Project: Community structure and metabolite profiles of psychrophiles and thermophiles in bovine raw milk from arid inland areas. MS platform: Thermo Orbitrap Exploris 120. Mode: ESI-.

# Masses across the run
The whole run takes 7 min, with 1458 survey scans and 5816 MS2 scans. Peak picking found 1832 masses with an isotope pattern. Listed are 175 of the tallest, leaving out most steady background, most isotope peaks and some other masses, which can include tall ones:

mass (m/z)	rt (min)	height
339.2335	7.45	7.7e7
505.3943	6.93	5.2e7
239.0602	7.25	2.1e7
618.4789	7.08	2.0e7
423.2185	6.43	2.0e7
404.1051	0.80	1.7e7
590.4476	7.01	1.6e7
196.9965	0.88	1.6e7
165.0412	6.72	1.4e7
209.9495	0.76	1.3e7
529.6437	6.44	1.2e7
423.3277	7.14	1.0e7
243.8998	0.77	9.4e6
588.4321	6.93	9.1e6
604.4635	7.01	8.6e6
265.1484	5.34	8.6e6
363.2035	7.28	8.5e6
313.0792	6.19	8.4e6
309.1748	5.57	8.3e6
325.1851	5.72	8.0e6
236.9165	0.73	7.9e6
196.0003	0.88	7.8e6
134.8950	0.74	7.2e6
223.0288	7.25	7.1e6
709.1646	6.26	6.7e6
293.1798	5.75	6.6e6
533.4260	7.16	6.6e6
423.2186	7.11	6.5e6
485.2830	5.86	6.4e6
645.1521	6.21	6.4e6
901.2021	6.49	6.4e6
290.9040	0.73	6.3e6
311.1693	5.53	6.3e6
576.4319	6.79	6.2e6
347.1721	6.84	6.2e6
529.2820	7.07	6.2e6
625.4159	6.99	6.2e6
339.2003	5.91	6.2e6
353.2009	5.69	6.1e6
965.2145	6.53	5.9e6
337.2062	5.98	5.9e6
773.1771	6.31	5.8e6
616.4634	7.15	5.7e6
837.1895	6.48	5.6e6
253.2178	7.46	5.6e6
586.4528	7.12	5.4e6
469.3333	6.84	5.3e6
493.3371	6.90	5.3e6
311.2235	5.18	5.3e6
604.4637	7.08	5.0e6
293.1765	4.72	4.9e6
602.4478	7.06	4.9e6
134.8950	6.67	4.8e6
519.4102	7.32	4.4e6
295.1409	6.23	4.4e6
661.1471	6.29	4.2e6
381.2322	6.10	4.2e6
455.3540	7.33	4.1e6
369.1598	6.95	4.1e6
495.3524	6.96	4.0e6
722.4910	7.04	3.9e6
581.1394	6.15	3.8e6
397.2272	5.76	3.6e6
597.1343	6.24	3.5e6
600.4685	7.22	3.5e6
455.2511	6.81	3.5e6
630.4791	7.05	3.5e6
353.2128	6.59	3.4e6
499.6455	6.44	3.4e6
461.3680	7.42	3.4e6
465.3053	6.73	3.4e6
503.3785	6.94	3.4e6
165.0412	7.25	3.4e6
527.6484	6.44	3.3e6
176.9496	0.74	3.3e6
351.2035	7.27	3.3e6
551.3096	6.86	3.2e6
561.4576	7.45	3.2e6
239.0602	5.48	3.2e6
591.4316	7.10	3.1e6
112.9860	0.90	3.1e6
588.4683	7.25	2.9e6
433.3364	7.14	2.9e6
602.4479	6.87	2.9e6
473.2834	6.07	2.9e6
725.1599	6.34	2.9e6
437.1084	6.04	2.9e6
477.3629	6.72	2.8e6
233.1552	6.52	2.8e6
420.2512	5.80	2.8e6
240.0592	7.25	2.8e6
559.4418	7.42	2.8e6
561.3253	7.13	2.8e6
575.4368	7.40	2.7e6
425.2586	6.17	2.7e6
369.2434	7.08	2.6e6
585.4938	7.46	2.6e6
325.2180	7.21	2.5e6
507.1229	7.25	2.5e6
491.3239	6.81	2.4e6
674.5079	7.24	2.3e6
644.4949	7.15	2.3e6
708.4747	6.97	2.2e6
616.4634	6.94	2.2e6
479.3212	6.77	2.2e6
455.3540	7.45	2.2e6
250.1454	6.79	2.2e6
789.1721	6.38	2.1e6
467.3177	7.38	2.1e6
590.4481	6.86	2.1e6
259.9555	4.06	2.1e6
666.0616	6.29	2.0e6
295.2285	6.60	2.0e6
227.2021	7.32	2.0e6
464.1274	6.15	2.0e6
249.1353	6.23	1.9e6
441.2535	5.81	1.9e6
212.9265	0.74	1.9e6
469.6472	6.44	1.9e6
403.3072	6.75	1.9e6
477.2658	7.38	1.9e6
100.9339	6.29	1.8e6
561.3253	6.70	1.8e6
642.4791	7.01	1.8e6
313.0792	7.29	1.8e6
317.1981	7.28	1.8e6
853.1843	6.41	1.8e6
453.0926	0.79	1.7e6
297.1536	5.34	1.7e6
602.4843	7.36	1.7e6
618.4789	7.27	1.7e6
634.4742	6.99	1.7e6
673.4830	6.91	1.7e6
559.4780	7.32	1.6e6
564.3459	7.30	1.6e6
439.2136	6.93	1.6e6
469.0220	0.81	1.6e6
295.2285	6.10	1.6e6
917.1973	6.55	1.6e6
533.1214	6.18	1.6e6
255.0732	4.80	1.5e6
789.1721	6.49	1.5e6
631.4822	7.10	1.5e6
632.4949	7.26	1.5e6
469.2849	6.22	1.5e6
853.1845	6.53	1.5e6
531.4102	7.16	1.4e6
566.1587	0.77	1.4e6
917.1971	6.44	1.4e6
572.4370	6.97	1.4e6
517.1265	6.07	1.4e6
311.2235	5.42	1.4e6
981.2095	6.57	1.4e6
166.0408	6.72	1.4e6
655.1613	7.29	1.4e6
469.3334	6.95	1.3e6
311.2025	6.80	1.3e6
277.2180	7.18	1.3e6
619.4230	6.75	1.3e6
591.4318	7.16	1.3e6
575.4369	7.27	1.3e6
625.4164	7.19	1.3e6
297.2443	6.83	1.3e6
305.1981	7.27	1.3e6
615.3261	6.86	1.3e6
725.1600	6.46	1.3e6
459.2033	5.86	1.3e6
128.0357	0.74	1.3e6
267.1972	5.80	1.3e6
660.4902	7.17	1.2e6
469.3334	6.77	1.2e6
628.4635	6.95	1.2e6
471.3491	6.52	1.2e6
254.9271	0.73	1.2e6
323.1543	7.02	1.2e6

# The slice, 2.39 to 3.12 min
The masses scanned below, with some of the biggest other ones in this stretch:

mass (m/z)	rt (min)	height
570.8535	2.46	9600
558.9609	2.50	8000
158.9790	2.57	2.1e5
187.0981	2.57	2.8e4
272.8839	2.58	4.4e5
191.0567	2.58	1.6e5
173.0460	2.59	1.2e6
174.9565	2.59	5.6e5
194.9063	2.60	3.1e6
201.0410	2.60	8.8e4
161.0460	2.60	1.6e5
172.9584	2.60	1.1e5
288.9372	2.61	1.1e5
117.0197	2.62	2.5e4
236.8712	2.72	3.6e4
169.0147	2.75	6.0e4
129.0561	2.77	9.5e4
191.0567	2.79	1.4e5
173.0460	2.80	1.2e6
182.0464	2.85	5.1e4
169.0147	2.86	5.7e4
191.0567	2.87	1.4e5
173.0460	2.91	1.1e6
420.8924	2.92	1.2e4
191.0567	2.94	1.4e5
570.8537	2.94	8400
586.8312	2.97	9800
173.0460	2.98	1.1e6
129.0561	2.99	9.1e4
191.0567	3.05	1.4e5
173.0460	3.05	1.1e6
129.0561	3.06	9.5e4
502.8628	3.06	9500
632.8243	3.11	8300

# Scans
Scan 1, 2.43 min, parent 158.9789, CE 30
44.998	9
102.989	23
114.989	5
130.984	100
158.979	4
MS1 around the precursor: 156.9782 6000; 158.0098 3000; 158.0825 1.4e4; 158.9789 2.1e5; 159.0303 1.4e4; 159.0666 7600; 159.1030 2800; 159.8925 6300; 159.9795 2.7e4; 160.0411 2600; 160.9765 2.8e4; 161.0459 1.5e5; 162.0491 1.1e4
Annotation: Reads as magnesium adduct ion (MgC3H3O6-). Estimated probability 0.86.

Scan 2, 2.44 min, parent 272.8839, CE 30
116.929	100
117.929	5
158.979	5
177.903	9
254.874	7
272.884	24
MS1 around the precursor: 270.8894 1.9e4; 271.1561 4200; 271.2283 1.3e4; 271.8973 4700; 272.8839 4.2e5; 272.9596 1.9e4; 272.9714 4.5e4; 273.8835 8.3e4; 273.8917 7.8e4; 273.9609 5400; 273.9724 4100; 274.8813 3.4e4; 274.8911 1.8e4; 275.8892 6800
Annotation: Reads as inorganic or metal-containing ion. Estimated probability 0.80.

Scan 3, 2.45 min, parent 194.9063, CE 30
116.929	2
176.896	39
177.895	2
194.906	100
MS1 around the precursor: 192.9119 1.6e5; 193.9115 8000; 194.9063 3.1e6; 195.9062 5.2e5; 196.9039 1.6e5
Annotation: Reads as inorganic or metal-containing ion. Estimated probability 0.80.

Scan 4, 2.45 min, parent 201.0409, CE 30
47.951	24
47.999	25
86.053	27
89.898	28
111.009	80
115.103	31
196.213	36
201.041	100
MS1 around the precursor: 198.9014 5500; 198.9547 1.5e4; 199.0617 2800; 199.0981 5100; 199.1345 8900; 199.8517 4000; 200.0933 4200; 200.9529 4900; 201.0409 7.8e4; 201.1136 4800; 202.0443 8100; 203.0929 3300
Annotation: Ion formula probably C8H9O6-.

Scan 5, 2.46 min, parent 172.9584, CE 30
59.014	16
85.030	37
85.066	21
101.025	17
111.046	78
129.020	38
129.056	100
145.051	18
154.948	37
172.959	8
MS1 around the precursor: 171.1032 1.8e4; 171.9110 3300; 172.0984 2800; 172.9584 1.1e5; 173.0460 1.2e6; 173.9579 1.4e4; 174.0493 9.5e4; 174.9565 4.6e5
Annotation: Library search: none. No formula scored well. Losses from the precursor: H2O to 154.948. The spectrum may be mixed.

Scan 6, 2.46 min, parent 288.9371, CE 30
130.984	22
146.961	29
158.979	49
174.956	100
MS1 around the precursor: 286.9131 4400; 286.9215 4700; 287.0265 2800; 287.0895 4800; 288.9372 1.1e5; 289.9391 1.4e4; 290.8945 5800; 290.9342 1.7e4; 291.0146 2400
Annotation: Reads as inorganic or metal-containing ion. Estimated probability 0.80.

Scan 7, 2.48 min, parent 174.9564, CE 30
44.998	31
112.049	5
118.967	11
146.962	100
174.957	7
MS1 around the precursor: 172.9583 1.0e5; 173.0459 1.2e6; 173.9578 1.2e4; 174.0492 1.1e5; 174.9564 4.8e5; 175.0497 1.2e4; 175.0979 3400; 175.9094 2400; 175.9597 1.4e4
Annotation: Reads as inorganic or metal-containing ion. A better scan would help confirm this. Estimated probability 0.78.

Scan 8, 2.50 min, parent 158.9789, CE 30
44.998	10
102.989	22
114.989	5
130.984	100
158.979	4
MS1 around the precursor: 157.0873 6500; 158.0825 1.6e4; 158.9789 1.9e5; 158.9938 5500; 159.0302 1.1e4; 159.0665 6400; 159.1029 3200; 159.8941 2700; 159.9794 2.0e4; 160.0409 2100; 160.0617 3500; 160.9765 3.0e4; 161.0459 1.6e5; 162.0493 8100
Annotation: Reads as magnesium adduct ion (MgC3H3O6-). Estimated probability 0.86.

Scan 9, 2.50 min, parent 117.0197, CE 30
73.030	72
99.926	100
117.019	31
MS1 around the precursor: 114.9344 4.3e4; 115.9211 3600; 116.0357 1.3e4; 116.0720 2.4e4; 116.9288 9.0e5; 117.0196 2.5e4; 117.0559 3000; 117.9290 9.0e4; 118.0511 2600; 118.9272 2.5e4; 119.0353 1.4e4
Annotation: [M-H]- of C4H6O4, probably Succinic acid, O=C(O)CCC(=O)O. The spectrum may be mixed.

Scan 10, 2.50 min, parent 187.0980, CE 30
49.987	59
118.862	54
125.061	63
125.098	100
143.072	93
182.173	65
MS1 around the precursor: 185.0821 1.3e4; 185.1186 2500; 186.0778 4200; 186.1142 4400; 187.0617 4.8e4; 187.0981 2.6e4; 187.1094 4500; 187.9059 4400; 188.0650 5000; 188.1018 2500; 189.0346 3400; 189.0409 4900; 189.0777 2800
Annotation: Ion C9H15O4-, likely [M-H]- of C9H16O4; structure open. Estimated probability 0.73. The spectrum may be mixed.
Peaks: 143.072 C7H11O3-; 125.098 C8H13O-; 125.061 C7H9O2-

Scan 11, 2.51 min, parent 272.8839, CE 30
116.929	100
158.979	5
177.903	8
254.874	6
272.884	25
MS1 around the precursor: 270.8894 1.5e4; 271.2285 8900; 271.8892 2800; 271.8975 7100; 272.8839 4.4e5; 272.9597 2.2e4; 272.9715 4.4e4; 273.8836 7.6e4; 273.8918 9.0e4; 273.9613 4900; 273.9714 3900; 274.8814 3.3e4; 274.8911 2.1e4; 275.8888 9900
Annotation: Reads as inorganic or metal-containing ion. Estimated probability 0.80.

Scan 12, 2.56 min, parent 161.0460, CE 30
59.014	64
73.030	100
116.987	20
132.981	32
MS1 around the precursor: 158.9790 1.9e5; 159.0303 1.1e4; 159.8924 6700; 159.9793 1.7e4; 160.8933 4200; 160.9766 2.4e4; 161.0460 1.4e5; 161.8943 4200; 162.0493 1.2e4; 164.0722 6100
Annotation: Ion C6H9O5-, likely [M-H]- of C6H10O5; structure open. Estimated probability 0.91.
Peaks: 73.030 C3H5O2-; 59.014 C2H3O2-
Possible structures for C6H10O5 [M-H]- (probability): 1,3,4-trihydroxyhexane-2,5-dione, CC(=O)C(O)C(O)C(=O)CO, p=0.11; 2,3,5-trihydroxy-6-methyloxan-4-one, CC1OC(O)C(O)C(=O)C1O (in silico), p=0.07; none of these, p=0.82

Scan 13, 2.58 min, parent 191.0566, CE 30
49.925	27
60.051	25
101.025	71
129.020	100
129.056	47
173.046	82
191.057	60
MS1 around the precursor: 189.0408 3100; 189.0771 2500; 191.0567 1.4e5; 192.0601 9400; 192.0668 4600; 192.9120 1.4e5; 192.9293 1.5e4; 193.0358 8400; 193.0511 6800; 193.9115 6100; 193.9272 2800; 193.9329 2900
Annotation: Composition C7H11O6-; not identified further. Estimated probability 1.00.
Peaks: 191.057 C7H11O6- (precursor); 173.046 C7H9O5-; 129.056 C6H9O3-; 129.020 C5H5O4-; 101.025 C4H5O3-

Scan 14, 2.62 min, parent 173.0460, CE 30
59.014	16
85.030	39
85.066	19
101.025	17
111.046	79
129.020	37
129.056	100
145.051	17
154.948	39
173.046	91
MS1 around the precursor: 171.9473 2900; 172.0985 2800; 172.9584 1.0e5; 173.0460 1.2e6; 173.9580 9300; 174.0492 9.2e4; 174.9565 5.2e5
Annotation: Ion C7H9O5-, likely [M-H]- of C7H10O5; structure open. Estimated probability 0.99.
Peaks: 173.046 C7H9O5- (precursor); 145.051 C6H9O4-; 129.056 C6H9O3-; 129.020 C5H5O4-; 111.046 C6H7O2-; 101.025 C4H5O3-; 85.066 C5H9O-; 85.030 C4H5O2-; 59.014 C2H3O2-
Possible structures for C7H10O5 [M-H]- (probability): 2-Oxoheptanedioic acid, O=C(O)CCCCC(=O)C(=O)O, p=0.30; C=C(C(=O)O)C(O)CCC(=O)O (in silico), p=0.05; 2-(2-oxoethyl)pentanedioic acid, O=CCC(CCC(=O)O)C(=O)O, p=0.04; O=C(O)CCC1OC(=O)CC1O (in silico), p=0.03; none of these, p=0.58

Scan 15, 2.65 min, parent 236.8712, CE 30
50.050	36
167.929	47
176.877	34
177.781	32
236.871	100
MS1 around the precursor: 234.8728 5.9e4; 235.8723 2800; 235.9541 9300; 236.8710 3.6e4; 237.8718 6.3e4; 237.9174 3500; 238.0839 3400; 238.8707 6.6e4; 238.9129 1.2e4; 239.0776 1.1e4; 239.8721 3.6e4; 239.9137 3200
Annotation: Reads as inorganic or metal-containing ion. Estimated probability 0.65.

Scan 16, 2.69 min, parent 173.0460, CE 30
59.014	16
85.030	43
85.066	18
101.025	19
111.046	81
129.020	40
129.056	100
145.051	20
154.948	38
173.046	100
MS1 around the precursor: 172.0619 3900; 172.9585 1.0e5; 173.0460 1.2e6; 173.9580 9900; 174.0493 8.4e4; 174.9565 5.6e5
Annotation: Composition C7H9O5-; not identified further. Estimated probability 1.00.
Peaks: 173.046 C7H9O5- (precursor); 145.051 C6H9O4-; 129.056 C6H9O3-; 129.020 C5H5O4-; 111.046 C6H7O2-; 101.025 C4H5O3-; 85.066 C5H9O-; 85.030 C4H5O2-; 59.014 C2H3O2-

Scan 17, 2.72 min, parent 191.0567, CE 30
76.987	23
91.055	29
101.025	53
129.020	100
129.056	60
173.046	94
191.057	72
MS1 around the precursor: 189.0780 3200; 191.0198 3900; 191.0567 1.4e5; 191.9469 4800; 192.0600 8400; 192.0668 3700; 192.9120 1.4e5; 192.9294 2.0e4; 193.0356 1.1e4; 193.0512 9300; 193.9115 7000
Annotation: Composition C7H11O6-; not identified further. Estimated probability 1.00.
Peaks: 191.057 C7H11O6- (precursor); 173.046 C7H9O5-; 129.056 C6H9O3-; 129.020 C5H5O4-; 101.025 C4H5O3-

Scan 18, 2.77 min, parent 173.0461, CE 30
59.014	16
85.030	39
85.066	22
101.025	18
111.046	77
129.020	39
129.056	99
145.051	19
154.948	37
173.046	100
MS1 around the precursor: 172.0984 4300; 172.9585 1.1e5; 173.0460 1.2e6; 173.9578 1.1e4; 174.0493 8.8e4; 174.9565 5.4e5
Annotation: Composition C7H9O5-; not identified further. Estimated probability 1.00.
Peaks: 173.046 C7H9O5- (precursor); 145.051 C6H9O4-; 129.056 C6H9O3-; 129.020 C5H5O4-; 111.046 C6H7O2-; 101.025 C4H5O3-; 85.066 C5H9O-; 85.030 C4H5O2-; 59.014 C2H3O2-

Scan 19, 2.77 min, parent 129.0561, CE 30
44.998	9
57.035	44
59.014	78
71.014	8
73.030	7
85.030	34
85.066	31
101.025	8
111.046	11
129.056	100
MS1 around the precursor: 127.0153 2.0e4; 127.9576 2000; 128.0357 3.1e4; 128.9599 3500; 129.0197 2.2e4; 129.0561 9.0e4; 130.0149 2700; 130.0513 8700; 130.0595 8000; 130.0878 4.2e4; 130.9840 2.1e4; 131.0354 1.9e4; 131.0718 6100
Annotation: Composition C6H9O3-; not identified further. Estimated probability 1.00.
Peaks: 129.056 C6H9O3- (precursor); 111.046 C6H7O2-; 101.025 C4H5O3-; 85.066 C5H9O-; 85.030 C4H5O2-; 73.030 C3H5O2-; 71.014 C3H3O2-; 59.014 C2H3O2-; 57.035 C3H5O-; 44.998 CHO2-

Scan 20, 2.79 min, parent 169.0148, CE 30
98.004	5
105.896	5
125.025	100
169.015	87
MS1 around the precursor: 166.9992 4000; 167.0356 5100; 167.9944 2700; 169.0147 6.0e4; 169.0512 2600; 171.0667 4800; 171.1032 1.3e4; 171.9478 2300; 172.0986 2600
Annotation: Ion C7H5O5-, likely [M-H]- of C7H6O5; structure open. Estimated probability 0.97.
Peaks: 169.015 C7H5O5- (precursor); 125.025 C6H5O3-
Possible structures for C7H6O5 [M-H]- (probability): Gallic acid, O=C(O)c1cc(O)c(O)c(O)c1, p=0.37; Phloroglucinol carboxylic acid, O=C(O)c1c(O)cc(O)cc1O, p=0.11; none of these, p=0.52

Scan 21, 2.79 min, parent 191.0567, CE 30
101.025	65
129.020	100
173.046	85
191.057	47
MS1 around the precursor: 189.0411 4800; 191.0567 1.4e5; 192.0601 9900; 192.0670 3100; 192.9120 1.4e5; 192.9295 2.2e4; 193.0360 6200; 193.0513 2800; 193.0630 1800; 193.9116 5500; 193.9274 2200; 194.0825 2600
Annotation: Composition C7H11O6-; not identified further. Estimated probability 1.00.
Peaks: 191.057 C7H11O6- (precursor); 173.046 C7H9O5-; 129.020 C5H5O4-; 101.025 C4H5O3-

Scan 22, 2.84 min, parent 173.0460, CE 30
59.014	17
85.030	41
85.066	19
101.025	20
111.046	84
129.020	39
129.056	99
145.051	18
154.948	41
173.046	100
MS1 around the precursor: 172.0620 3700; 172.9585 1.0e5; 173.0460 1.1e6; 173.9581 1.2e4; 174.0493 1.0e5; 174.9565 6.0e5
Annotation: Composition C7H9O5-; not identified further. Estimated probability 1.00.
Peaks: 173.046 C7H9O5- (precursor); 145.051 C6H9O4-; 129.056 C6H9O3-; 129.020 C5H5O4-; 111.046 C6H7O2-; 101.025 C4H5O3-; 85.066 C5H9O-; 85.030 C4H5O2-; 59.014 C2H3O2-

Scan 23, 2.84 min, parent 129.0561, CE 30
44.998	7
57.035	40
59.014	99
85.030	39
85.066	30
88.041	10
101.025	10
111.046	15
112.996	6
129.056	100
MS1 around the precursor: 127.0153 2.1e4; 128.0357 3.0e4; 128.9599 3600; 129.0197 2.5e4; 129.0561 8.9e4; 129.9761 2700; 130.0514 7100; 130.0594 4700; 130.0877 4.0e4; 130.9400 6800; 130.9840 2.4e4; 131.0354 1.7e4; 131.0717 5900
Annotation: Composition C6H9O3-; not identified further. Estimated probability 1.00.
Peaks: 129.056 C6H9O3- (precursor); 111.046 C6H7O2-; 101.025 C4H5O3-; 85.066 C5H9O-; 85.030 C4H5O2-; 59.014 C2H3O2-; 57.035 C3H5O-; 44.998 CHO2-

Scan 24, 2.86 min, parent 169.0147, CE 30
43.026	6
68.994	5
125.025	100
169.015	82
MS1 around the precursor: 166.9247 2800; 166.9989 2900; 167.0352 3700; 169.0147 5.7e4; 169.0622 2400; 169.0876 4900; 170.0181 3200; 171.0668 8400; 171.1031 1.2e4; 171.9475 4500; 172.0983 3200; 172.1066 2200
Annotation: Composition C7H5O5-; not identified further. Estimated probability 1.00.
Peaks: 169.015 C7H5O5- (precursor); 125.025 C6H5O3-

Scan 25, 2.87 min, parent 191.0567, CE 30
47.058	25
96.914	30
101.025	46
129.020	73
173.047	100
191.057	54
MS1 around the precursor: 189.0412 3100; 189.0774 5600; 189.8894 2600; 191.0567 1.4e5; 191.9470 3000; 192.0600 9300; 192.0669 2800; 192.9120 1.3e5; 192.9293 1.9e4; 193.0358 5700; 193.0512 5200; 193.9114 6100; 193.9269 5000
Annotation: Composition C7H11O6-; not identified further. Estimated probability 0.99.
Peaks: 191.057 C7H11O6- (precursor); 173.047 C7H9O5-; 129.020 C5H5O4-; 101.025 C4H5O3-

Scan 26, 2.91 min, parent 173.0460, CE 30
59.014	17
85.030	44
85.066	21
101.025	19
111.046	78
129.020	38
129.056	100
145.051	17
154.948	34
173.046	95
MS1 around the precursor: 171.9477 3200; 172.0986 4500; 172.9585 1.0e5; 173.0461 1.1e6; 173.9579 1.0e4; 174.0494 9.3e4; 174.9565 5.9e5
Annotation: Composition C7H9O5-; not identified further. Estimated probability 1.00.
Peaks: 173.046 C7H9O5- (precursor); 145.051 C6H9O4-; 129.056 C6H9O3-; 129.020 C5H5O4-; 111.046 C6H7O2-; 101.025 C4H5O3-; 85.066 C5H9O-; 85.030 C4H5O2-; 59.014 C2H3O2-

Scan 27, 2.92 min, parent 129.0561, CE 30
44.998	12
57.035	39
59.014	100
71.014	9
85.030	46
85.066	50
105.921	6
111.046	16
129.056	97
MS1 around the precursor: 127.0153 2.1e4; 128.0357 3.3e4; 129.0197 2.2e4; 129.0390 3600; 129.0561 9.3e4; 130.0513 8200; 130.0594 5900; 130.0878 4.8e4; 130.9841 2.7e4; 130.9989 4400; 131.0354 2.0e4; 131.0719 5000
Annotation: Composition C6H9O3-; not identified further. Estimated probability 1.00.
Peaks: 129.056 C6H9O3- (precursor); 111.046 C6H7O2-; 85.066 C5H9O-; 85.030 C4H5O2-; 71.014 C3H3O2-; 59.014 C2H3O2-; 57.035 C3H5O-; 44.998 CHO2-

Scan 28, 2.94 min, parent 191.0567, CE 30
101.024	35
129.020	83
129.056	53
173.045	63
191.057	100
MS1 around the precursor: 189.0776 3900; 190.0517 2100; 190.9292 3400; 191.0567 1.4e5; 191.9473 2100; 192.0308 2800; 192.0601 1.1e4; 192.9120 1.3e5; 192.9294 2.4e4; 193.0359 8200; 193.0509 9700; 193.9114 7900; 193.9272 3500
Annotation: Composition C7H11O6-; not identified further. Estimated probability 1.00.
Peaks: 191.057 C7H11O6- (precursor); 173.045 C7H9O5-; 129.056 C6H9O3-; 129.020 C5H5O4-; 101.024 C4H5O3-

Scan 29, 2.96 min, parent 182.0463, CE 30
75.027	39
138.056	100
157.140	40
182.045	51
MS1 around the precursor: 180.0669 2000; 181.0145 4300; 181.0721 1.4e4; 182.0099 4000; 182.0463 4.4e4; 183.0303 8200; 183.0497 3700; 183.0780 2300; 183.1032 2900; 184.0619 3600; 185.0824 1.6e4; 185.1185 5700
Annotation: Ion C8H8NO4-, likely [M-H]- of C8H9NO4; structure open. Estimated probability 0.93.
Peaks: 182.045 C8H8NO4- (precursor); 138.056 C7H8NO2-

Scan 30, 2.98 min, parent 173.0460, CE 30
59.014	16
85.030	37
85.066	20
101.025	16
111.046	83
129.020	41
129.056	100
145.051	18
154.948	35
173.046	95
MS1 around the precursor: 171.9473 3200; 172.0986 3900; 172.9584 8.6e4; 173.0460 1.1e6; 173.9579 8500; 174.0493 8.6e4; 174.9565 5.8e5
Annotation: Composition C7H9O5-; not identified further. Estimated probability 1.00.
Peaks: 173.046 C7H9O5- (precursor); 145.051 C6H9O4-; 129.056 C6H9O3-; 129.020 C5H5O4-; 111.046 C6H7O2-; 101.025 C4H5O3-; 85.066 C5H9O-; 85.030 C4H5O2-; 59.014 C2H3O2-

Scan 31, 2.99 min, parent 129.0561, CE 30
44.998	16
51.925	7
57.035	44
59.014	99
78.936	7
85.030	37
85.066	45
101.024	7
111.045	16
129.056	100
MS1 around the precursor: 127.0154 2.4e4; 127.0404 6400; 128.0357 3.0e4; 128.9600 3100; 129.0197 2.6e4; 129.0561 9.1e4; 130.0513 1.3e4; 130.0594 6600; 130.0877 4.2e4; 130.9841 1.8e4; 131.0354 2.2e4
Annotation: Composition C6H9O3-; not identified further. Estimated probability 1.00.
Peaks: 129.056 C6H9O3- (precursor); 111.045 C6H7O2-; 101.024 C4H5O3-; 85.066 C5H9O-; 85.030 C4H5O2-; 59.014 C2H3O2-; 57.035 C3H5O-; 44.998 CHO2-

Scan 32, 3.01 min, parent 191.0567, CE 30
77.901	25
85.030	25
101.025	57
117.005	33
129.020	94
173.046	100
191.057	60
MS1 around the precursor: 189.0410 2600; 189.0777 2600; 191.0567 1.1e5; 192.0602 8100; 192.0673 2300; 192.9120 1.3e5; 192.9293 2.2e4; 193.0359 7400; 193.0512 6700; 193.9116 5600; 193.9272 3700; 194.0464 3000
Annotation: Composition C7H11O6-; not identified further. Estimated probability 1.00.
Peaks: 191.057 C7H11O6- (precursor); 173.046 C7H9O5-; 129.020 C5H5O4-; 101.025 C4H5O3-; 85.030 C4H5O2-

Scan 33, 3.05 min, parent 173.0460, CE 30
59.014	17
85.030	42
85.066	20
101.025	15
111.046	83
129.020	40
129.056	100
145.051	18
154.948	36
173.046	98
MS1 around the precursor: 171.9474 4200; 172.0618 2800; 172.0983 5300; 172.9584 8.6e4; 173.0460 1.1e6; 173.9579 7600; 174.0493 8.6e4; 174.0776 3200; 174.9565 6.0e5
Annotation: Composition C7H9O5-; not identified further. Estimated probability 1.00.
Peaks: 173.046 C7H9O5- (precursor); 145.051 C6H9O4-; 129.056 C6H9O3-; 129.020 C5H5O4-; 111.046 C6H7O2-; 101.025 C4H5O3-; 85.066 C5H9O-; 85.030 C4H5O2-; 59.014 C2H3O2-

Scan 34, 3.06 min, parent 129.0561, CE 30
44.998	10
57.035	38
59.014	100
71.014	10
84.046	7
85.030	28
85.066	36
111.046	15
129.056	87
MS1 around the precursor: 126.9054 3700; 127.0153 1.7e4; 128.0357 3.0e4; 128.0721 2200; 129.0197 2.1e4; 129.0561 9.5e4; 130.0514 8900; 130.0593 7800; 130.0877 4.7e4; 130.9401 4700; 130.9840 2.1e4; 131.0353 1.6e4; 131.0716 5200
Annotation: Composition C6H9O3-; not identified further. Estimated probability 1.00.
Peaks: 129.056 C6H9O3- (precursor); 111.046 C6H7O2-; 85.066 C5H9O-; 85.030 C4H5O2-; 71.014 C3H3O2-; 59.014 C2H3O2-; 57.035 C3H5O-; 44.998 CHO2-

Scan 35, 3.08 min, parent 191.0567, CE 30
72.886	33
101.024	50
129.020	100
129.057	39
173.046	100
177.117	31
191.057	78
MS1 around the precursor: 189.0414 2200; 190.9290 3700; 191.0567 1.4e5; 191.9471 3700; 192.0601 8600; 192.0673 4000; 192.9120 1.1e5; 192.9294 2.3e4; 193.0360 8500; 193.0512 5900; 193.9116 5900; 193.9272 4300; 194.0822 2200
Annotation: Composition C7H11O6-; not identified further. Estimated probability 1.00.
Peaks: 191.057 C7H11O6- (precursor); 173.046 C7H9O5-; 129.020 C5H5O4-; 101.024 C4H5O3-

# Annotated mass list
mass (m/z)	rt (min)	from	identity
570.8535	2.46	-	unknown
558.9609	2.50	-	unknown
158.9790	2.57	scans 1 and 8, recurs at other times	probably a magnesium adduct ion (perhaps background, or a peak's tail)
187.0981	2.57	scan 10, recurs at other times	probably C9H16O4 [M-H]- (the spectrum may be mixed) (perhaps background, or a peak's tail)
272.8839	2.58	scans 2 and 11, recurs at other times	probably an inorganic or metal-containing ion (perhaps background, or a peak's tail)
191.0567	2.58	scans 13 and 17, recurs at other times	C7H11O6- (perhaps background, or a peak's tail)
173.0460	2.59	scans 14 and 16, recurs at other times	probably C7H10O5 [M-H]- (perhaps background, or a peak's tail)
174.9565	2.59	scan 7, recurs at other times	probably an inorganic or metal-containing ion (perhaps background, or a peak's tail)
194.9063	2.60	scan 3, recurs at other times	probably an inorganic or metal-containing ion (perhaps background, or a peak's tail)
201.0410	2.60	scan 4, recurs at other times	tentatively C8H9O6- (perhaps background, or a peak's tail)
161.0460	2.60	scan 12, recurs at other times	probably C6H10O5 [M-H]- (perhaps background, or a peak's tail)
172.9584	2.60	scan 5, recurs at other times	unknown (perhaps background, or a peak's tail)
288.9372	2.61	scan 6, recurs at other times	probably an inorganic or metal-containing ion (perhaps background, or a peak's tail)
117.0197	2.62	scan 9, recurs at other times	likely Succinic acid, C4H6O4 [M-H]- (the spectrum may be mixed) (perhaps background, or a peak's tail)
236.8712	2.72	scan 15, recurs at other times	probably an inorganic or metal-containing ion (perhaps background, or a peak's tail)
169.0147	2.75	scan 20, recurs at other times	probably C7H6O5 [M-H]- (perhaps background, or a peak's tail)
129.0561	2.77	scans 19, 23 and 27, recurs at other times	C6H9O3- (perhaps background, or a peak's tail)
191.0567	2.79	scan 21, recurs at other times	C7H11O6- (perhaps background, or a peak's tail)
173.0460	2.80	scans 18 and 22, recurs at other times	C7H9O5- (perhaps background, or a peak's tail)
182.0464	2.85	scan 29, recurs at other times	probably C8H9NO4 [M-H]- (perhaps background, or a peak's tail)
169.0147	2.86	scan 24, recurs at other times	C7H5O5- (perhaps background, or a peak's tail)
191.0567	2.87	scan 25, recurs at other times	C7H11O6- (perhaps background, or a peak's tail)
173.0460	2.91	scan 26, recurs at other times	C7H9O5- (perhaps background, or a peak's tail)
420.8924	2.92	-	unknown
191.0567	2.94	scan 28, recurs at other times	C7H11O6- (perhaps background, or a peak's tail)
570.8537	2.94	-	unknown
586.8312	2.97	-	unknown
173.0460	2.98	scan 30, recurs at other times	C7H9O5- (perhaps background, or a peak's tail)
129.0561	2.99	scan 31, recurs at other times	C6H9O3- (perhaps background, or a peak's tail)
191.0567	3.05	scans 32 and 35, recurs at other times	C7H11O6- (perhaps background, or a peak's tail)
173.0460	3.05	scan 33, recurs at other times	C7H9O5- (perhaps background, or a peak's tail)
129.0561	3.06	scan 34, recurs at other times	C6H9O3- (perhaps background, or a peak's tail)
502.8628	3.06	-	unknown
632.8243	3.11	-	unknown